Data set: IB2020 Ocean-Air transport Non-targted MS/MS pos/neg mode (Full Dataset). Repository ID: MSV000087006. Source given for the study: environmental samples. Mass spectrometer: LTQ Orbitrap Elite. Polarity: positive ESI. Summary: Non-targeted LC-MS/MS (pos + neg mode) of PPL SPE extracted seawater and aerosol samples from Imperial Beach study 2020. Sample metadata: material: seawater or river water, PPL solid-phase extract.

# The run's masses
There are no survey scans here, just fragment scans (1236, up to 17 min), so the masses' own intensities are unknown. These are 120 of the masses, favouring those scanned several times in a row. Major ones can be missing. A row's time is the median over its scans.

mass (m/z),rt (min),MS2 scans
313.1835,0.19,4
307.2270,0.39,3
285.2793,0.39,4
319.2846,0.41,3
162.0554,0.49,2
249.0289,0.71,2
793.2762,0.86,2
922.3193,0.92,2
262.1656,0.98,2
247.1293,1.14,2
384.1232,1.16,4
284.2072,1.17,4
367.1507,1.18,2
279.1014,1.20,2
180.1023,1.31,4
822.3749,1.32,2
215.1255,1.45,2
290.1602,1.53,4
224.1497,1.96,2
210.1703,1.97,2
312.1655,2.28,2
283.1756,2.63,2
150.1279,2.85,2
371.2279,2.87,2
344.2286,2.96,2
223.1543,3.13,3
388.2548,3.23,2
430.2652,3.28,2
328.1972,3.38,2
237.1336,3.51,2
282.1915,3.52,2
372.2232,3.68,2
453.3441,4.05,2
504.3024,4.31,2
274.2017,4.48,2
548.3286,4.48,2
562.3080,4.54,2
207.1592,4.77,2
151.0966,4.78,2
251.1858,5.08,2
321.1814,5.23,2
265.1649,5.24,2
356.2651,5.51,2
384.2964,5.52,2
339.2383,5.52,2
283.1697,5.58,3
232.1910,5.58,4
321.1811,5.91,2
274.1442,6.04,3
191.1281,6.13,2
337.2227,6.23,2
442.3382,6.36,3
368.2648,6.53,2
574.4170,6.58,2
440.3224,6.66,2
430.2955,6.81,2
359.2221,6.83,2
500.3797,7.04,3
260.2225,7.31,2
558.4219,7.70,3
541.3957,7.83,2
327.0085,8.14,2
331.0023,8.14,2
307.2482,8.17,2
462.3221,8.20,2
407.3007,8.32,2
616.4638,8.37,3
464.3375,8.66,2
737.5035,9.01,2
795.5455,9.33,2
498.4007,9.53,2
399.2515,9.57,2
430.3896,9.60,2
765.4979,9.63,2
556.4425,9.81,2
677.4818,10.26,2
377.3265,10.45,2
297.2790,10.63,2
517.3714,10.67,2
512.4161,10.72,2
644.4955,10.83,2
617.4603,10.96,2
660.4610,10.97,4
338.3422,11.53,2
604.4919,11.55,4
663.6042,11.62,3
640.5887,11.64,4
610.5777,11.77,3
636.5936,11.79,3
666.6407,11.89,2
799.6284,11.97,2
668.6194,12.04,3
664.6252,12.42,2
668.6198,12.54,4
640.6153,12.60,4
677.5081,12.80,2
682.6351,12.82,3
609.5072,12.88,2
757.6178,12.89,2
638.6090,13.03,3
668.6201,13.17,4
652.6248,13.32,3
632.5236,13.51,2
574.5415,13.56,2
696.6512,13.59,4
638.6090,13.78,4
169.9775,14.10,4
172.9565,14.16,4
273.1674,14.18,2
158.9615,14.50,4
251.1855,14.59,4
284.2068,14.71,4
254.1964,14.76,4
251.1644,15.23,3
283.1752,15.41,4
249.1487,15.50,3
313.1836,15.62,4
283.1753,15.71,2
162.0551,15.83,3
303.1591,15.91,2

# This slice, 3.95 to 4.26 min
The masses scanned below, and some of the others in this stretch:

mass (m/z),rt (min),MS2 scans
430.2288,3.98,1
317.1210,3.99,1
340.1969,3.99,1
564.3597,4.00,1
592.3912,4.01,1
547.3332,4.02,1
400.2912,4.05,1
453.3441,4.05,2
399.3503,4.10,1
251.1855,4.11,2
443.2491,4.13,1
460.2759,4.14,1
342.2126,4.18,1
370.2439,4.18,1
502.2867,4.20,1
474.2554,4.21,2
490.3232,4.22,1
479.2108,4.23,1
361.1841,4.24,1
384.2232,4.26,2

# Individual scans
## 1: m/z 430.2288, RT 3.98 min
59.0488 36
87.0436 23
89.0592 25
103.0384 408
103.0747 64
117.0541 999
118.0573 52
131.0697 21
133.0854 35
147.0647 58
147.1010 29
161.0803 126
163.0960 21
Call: Likely COC(=O)COCCOCCOCCOCCOCCOCCOCC(=O)O (C17H32O11, [M+NH4]+).
Fragment ions: 103.0384 C4H7O3+ | 103.0747 C5H11O2+ | 117.0541 C5H9O3+ (piece *CCOCC(=O)OC) | 147.0647 C6H11O4+ | 161.0803 C7H13O4+ (piece *CCOCCOCC(=O)OC)
Possible structures for C17H32O11 [M+NH4]+ (probability): 0.74 COC(=O)COCCOCCOCCOCCOCCOCCOCC(=O)O | 0.26 none of these

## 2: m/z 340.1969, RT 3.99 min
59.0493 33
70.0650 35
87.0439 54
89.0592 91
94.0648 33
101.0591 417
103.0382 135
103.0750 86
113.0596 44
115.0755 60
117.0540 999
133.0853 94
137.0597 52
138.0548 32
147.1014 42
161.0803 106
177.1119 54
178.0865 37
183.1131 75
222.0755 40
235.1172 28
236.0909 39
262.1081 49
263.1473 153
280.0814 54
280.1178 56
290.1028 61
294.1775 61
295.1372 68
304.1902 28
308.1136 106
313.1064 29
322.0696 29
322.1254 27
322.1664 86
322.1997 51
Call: C14H30NO8+; most likely C14H26O8 as [M+NH4]+. No structure assigned.
Fragment ions: 87.0439 C4H7O2+ | 89.0592 C4H9O2+ | 101.0591 C5H9O2+ | 103.0382 C4H7O3+ | 103.0750 C5H11O2+ | 113.0596 C6H9O2+ | 115.0755 C6H11O2+ | 117.0540 C5H9O3+ | 133.0853 C6H13O3+ | 137.0597 C8H9O2+ | 147.1014 C7H15O3+ | 161.0803 C7H13O4+ | 177.1119 C8H17O4+ | 263.1473 C12H23O6+ | 295.1372 C12H23O8+
Possible structures for C14H26O8 [M+NH4]+ (probability): 0.19 CCOC(=O)CCOCCOCCOCCOCCC(=O)O | 0.13 CCOC(=O)CCOCCOCCOCCOCC(=O)OC | 0.68 none of these

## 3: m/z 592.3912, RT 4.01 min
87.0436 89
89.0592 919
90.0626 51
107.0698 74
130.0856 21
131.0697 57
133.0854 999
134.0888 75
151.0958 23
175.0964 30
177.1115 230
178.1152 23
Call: C26H58NO13+; most likely C26H54O13 as [M+NH4]+. No structure assigned.
Fragment ions: 87.0436 C4H7O2+ | 89.0592 C4H9O2+ | 107.0698 C4H11O3+ | 131.0697 C6H11O3+ | 133.0854 C6H13O3+ | 177.1115 C8H17O4+
Possible structures for C26H54O13 [M+NH4]+ (probability): 0.43 CCOCCOCCOCCOCCOCCOCCOCCOCCOCCOCCOCCOCCO | 0.05 OCCOCCOCCOCCOCCOCCCCOCCOCCOCCOCCOCCOCCO | 0.52 none of these

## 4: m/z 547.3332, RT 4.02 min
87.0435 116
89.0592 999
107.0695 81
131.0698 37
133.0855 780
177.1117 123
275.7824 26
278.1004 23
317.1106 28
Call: Likely dodecaethylene glycol, OCCOCCOCCOCCOCCOCCOCCOCCOCCOCCOCCOCCO (C24H50O13, [M+H]+).
Fragment ions: 87.0435 C4H7O2+ | 89.0592 C4H9O2+ (piece *CCOCCO) | 107.0695 C4H11O3+ (piece *OCCOCCO) | 133.0855 C6H13O3+ (piece *CCOCCOCCO) | 177.1117 C8H17O4+ (piece *CCOCCOCCOCCO)
Possible structures for C24H50O13 [M+H]+ (probability): 0.83 dodecaethylene glycol, OCCOCCOCCOCCOCCOCCOCCOCCOCCOCCOCCOCCO | 0.17 none of these

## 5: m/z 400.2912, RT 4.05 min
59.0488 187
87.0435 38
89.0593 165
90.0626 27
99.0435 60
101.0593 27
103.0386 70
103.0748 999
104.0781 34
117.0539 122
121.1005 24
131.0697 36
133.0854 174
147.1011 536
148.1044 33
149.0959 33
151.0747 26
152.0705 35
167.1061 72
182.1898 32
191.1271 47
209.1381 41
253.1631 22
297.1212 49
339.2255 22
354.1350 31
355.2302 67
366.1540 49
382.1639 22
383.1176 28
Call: Tentatively 1,4-bis[2-[2-(2-methoxyethoxy)ethoxy]ethoxy]butane, COCCOCCOCCOCCCCOCCOCCOCCOC or a related isomer (C18H38O8, [M+NH4]+).
Fragment ions: 59.0488 C3H7O+ | 89.0593 C4H9O2+ | 99.0435 C5H7O2+ | 103.0386 C4H7O3+ | 103.0748 C5H11O2+ | 117.0539 C5H9O3+ | 133.0854 C6H13O3+ | 147.1011 C7H15O3+ | 167.1061 C10H15O2+ | 191.1271 C9H19O4+ | 209.1381 C9H21O5+

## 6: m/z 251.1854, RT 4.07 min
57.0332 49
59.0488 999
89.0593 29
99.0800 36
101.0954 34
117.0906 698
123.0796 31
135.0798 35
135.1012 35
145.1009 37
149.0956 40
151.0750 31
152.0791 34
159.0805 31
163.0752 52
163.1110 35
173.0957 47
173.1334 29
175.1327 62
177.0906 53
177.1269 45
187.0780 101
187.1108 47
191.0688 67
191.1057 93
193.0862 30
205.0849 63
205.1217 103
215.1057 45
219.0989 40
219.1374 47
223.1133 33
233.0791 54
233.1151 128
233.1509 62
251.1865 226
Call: Tentatively Tetrapropylene glycol, CC(O)COC(C)COC(C)COC(C)CO or a related isomer (C12H26O5, [M+H]+).
Fragment ions: 57.0332 C3H5O+ | 59.0488 C3H7O+ | 117.0906 C6H13O2+ | 149.0956 C10H13O+ | 175.1327 C9H19O3+ | 251.1865 C12H27O5+ (precursor)
Possible structures for C12H26O5 [M+H]+ (probability): 0.26 Tetrapropylene glycol, CC(O)COC(C)COC(C)COC(C)CO | 0.11 CC(O)COCC(C)OC(C)COCC(C)O | 0.63 none of these

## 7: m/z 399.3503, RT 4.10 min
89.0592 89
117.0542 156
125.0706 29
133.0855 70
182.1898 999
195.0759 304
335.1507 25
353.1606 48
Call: Small ions: 133.0855 C6H13O3+, 117.0542 C5H9O3+, 89.0592 C4H9O2+.

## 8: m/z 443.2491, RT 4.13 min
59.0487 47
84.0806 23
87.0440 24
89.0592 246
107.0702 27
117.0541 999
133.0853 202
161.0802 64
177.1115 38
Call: C19H39O11+; most likely C19H38O11 as [M+H]+. No structure assigned.
Fragment ions: 59.0487 C3H7O+ | 89.0592 C4H9O2+ | 117.0541 C5H9O3+ | 133.0853 C6H13O3+ | 161.0802 C7H13O4+
Possible structures for C19H38O11 [M+H]+ (probability): 0.43 COC(=O)COCCOCCOCCOCCOCCOCCOCCOCCO | 0.10 O=C(O)CCOCCOCCOCCOCCOCCOCCOCCOCCO | 0.47 none of these

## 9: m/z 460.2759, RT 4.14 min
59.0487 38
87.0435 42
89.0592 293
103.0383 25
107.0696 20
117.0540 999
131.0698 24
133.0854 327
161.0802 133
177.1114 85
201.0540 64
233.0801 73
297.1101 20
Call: Comes out with scan 8, and the two masses fit one molecule, C19H38O11, as [M+H]+ there and [M+NH4]+ here. Likely COC(=O)COCCOCCOCCOCCOCCOCCOCCOCCO (C19H38O11, [M+NH4]+).
Fragment ions: 87.0435 C4H7O2+ | 89.0592 C4H9O2+ (piece *CCOCCO) | 117.0540 C5H9O3+ | 133.0854 C6H13O3+ (piece *CCOCCOCCO) | 161.0802 C7H13O4+ | 177.1114 C8H17O4+ (piece *CCOCCOCCOCCO) | 201.0540 C12H9O3+ | 233.0801 C13H13O4+
Possible structures for C19H38O11 [M+NH4]+ (probability): 0.73 COC(=O)COCCOCCOCCOCCOCCOCCOCCOCCO | 0.05 O=C(O)CCOCCOCCOCCOCCOCCOCCOCCOCCO | 0.22 none of these

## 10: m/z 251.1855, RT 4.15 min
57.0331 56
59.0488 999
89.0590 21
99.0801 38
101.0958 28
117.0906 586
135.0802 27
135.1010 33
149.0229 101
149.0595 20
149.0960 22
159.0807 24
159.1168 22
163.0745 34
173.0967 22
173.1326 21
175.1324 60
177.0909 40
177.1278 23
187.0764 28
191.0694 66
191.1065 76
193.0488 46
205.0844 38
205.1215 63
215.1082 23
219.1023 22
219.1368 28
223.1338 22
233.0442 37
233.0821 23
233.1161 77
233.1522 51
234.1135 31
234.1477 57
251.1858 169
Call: C12H27O5+; most likely C12H26O5 as [M+H]+. No structure assigned.
Fragment ions: 57.0331 C3H5O+ | 59.0488 C3H7O+ | 117.0906 C6H13O2+ | 175.1324 C9H19O3+ | 251.1858 C12H27O5+ (precursor)
Possible structures for C12H26O5 [M+H]+ (probability): 0.54 Tetrapropylene glycol, CC(O)COC(C)COC(C)COC(C)CO | 0.07 CC(O)COCC(C)OC(C)COCC(C)O | 0.06 1-[2-[2-(2-hydroxypropoxy)propoxy]propoxy]propan-2-ol, CC(O)COCC(C)OCC(C)OCC(C)O | 0.04 3-[3-[3-(3-hydroxypropoxy)propoxy]propoxy]propan-1-ol, OCCCOCCCOCCCOCCCO | 0.29 none of these

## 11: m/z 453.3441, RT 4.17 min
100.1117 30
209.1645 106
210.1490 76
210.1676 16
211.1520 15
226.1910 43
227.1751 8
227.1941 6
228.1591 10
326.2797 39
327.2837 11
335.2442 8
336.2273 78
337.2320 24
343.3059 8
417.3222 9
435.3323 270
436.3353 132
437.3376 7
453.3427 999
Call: Composition C24H45N4O4+; not identified further.
Fragment ions: 100.1117 C6H14N+ | 209.1645 C12H21N2O+ | 210.1490 C12H20NO2+ | 226.1910 C12H24N3O+ | 326.2797 C18H36N3O2+ | 336.2273 C18H30N3O3+ | 435.3323 C24H43N4O3+ | 453.3427 C24H45N4O4+ (precursor)

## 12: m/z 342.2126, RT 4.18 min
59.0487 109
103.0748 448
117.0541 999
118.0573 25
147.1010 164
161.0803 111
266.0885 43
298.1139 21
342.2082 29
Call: Tentatively COCCOCCOCCOCCOCCOCC(=O)OC (C14H28O8, [M+NH4]+). Class: Carboxylic acids and derivatives.
Fragment ions: 59.0487 C3H7O+ | 103.0748 C5H11O2+ | 117.0541 C5H9O3+ | 147.1010 C7H15O3+ | 161.0803 C7H13O4+ | 342.2082 C14H32NO8+ (precursor)
Possible structures for C14H28O8 [M+NH4]+ (probability): 0.62 COCCOCCOCCOCCOCCOCC(=O)OC | 0.38 none of these

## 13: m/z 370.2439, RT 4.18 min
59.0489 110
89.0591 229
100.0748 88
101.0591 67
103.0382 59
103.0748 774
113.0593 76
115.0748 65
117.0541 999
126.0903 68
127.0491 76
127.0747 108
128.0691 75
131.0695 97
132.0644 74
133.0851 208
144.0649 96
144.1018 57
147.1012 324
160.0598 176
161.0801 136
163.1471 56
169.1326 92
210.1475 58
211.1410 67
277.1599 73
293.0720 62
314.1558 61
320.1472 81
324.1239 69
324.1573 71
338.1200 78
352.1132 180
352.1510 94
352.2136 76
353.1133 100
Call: C16H36NO8+; most likely C16H32O8 as [M+NH4]+. No structure assigned.
Fragment ions: 59.0489 C3H7O+ | 89.0591 C4H9O2+ | 101.0591 C5H9O2+ | 103.0382 C4H7O3+ | 103.0748 C5H11O2+ | 113.0593 C6H9O2+ | 115.0748 C6H11O2+ | 117.0541 C5H9O3+ | 127.0747 C7H11O2+ | 131.0695 C6H11O3+ | 133.0851 C6H13O3+ | 147.1012 C7H15O3+ | 160.0598 C6H10NO4+ | 161.0801 C7H13O4+ | 163.1471 C12H19+
Possible structures for C16H32O8 [M+NH4]+ (probability): 0.33 CCOC(=O)CCOCCOCCOCCOCCOCCOC | 0.22 COC(=O)COCCOCCOCCOCCOCCOC(C)C | 0.45 none of these

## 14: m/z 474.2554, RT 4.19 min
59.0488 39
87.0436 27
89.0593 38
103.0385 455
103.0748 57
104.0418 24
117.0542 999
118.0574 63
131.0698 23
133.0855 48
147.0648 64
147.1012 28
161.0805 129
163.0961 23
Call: Likely COC(=O)COCCOCCOCCOCCOCCOCCOCCOCC(=O)O (C19H36O12, [M+NH4]+). Class: Carboxylic acids and derivatives.
Fragment ions: 103.0385 C4H7O3+ | 103.0748 C5H11O2+ | 117.0542 C5H9O3+ (piece *CCOCC(=O)OC) | 133.0855 C6H13O3+ | 147.0648 C6H11O4+ | 161.0805 C7H13O4+ (piece *CCOCCOCC(=O)OC)
Possible structures for C19H36O12 [M+NH4]+ (probability): 0.72 COC(=O)COCCOCCOCCOCCOCCOCCOCCOCC(=O)O | 0.28 none of these

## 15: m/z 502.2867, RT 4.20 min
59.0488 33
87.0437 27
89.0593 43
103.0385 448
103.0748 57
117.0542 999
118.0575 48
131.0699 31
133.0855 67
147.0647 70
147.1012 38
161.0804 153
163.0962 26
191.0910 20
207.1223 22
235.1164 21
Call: C21H44NO12+; most likely C21H40O12 as [M+NH4]+. No structure assigned.
Fragment ions: 89.0593 C4H9O2+ | 103.0385 C4H7O3+ | 103.0748 C5H11O2+ | 117.0542 C5H9O3+ | 133.0855 C6H13O3+ | 147.0647 C6H11O4+ | 161.0804 C7H13O4+
Possible structures for C21H40O12 [M+NH4]+ (probability): 0.12 COC(=O)CCOCCOCCOCCOCCOCCOCCOCCOCC(=O)OC | 0.11 CCOC(=O)COCCOCCOCCOCCOCCOCCOCCOCC(=O)OC (in silico) | 0.06 COC(=O)CCOCCOCCOCCOCCOCCOCCOCCOCCC(=O)O | 0.04 CCOC(=O)CCOCCOCCOCCOCCOCCOCCOCCOCC(=O)O | 0.67 none of these

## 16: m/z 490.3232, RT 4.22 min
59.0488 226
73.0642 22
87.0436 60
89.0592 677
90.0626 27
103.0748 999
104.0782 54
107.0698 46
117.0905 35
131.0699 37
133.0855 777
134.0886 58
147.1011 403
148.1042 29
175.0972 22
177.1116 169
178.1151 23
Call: Likely COCCOCCOCCOCCOCCOCCOCCOCCOCCOCCO (C21H44O11, [M+NH4]+).
Fragment ions: 59.0488 C3H7O+ | 87.0436 C4H7O2+ | 89.0592 C4H9O2+ | 103.0748 C5H11O2+ (piece *CCOCCOC) | 107.0698 C4H11O3+ (piece *OCCOCCO) | 133.0855 C6H13O3+ | 147.1011 C7H15O3+ (piece *CCOCCOCCOC) | 177.1116 C8H17O4+
Possible structures for C21H44O11 [M+NH4]+ (probability): 0.74 COCCOCCOCCOCCOCCOCCOCCOCCOCCOCCO | 0.26 none of these

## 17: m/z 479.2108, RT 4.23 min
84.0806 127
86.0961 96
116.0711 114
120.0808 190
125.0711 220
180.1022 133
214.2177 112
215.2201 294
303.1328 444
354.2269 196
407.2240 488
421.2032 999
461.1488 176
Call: Comes out with scan 14, and the two masses fit one molecule, C19H36O12, as [M+NH4]+ there and [M+Na]+ here. Without that clue: Small ions: 120.0808 C8H10N+, 86.0961 C5H12N+, 84.0806 C5H10N+. Often a marker: 120.0808 (phenylalanine immonium); isomers are possible.

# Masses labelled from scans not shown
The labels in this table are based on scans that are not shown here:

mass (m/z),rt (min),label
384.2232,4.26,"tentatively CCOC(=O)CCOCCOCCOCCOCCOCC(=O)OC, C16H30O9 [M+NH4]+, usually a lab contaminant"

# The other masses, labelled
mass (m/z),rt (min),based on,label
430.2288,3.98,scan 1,"likely COC(=O)COCCOCCOCCOCCOCCOCCOCC(=O)O, C17H32O11 [M+NH4]+, usually a lab contaminant"
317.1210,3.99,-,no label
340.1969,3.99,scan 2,probably C14H26O8 [M+NH4]+
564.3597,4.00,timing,"probably [M+NH4]+ of the molecule that gives 547.3332 (likely dodecaethylene glycol), usually a lab contaminant"
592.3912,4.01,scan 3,probably C26H54O13 [M+NH4]+
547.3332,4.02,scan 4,"likely dodecaethylene glycol, C24H50O13 [M+H]+, usually a lab contaminant"
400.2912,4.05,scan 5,"tentatively 1,4-bis[2-[2-(2-methoxyethoxy)ethoxy]ethoxy]butane or an isomer, C18H38O8 [M+NH4]+, usually a lab contaminant"
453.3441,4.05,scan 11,C24H45N4O4+
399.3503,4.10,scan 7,no label
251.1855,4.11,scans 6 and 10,"tentatively Tetrapropylene glycol or an isomer, C12H26O5 [M+H]+, usually a lab contaminant"
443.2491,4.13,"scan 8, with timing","probably [M+H]+ of the molecule that gives 460.2759 (likely COC(=O)COCCOCCOCCOCCOCCOCCOCCOCCO), usually a lab contaminant"
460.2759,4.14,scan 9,"likely COC(=O)COCCOCCOCCOCCOCCOCCOCCOCCO, C19H38O11 [M+NH4]+, usually a lab contaminant"
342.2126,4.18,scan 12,"tentatively COCCOCCOCCOCCOCCOCC(=O)OC, C14H28O8 [M+NH4]+, usually a lab contaminant"
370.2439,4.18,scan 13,probably C16H32O8 [M+NH4]+
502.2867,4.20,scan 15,probably C21H40O12 [M+NH4]+
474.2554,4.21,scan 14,"likely COC(=O)COCCOCCOCCOCCOCCOCCOCCOCC(=O)O, C19H36O12 [M+NH4]+, usually a lab contaminant"
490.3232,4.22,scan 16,"likely COCCOCCOCCOCCOCCOCCOCCOCCOCCOCCO, C21H44O11 [M+NH4]+, usually a lab contaminant"
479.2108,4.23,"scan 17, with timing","probably [M+Na]+ of the molecule that gives 474.2554 (likely COC(=O)COCCOCCOCCOCCOCCOCCOCCOCC(=O)O), usually a lab contaminant"
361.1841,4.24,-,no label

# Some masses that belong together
- At 4.02 min, 2 masses probably come from one molecule, likely dodecaethylene glycol (C24H50O13), usually a lab contaminant: 547.3332 [M+H]+ and 564.3597 [M+NH4]+.
- At 4.14 min, 2 masses probably come from one molecule, likely COC(=O)COCCOCCOCCOCCOCCOCCOCCOCCO (C19H38O11), usually a lab contaminant: 460.2759 [M+NH4]+ and 443.2491 [M+H]+.
- At 4.21 min, 2 masses probably come from one molecule, likely COC(=O)COCCOCCOCCOCCOCCOCCOCCOCC(=O)O (C19H36O12), usually a lab contaminant: 474.2554 [M+NH4]+ and 479.2108 [M+Na]+.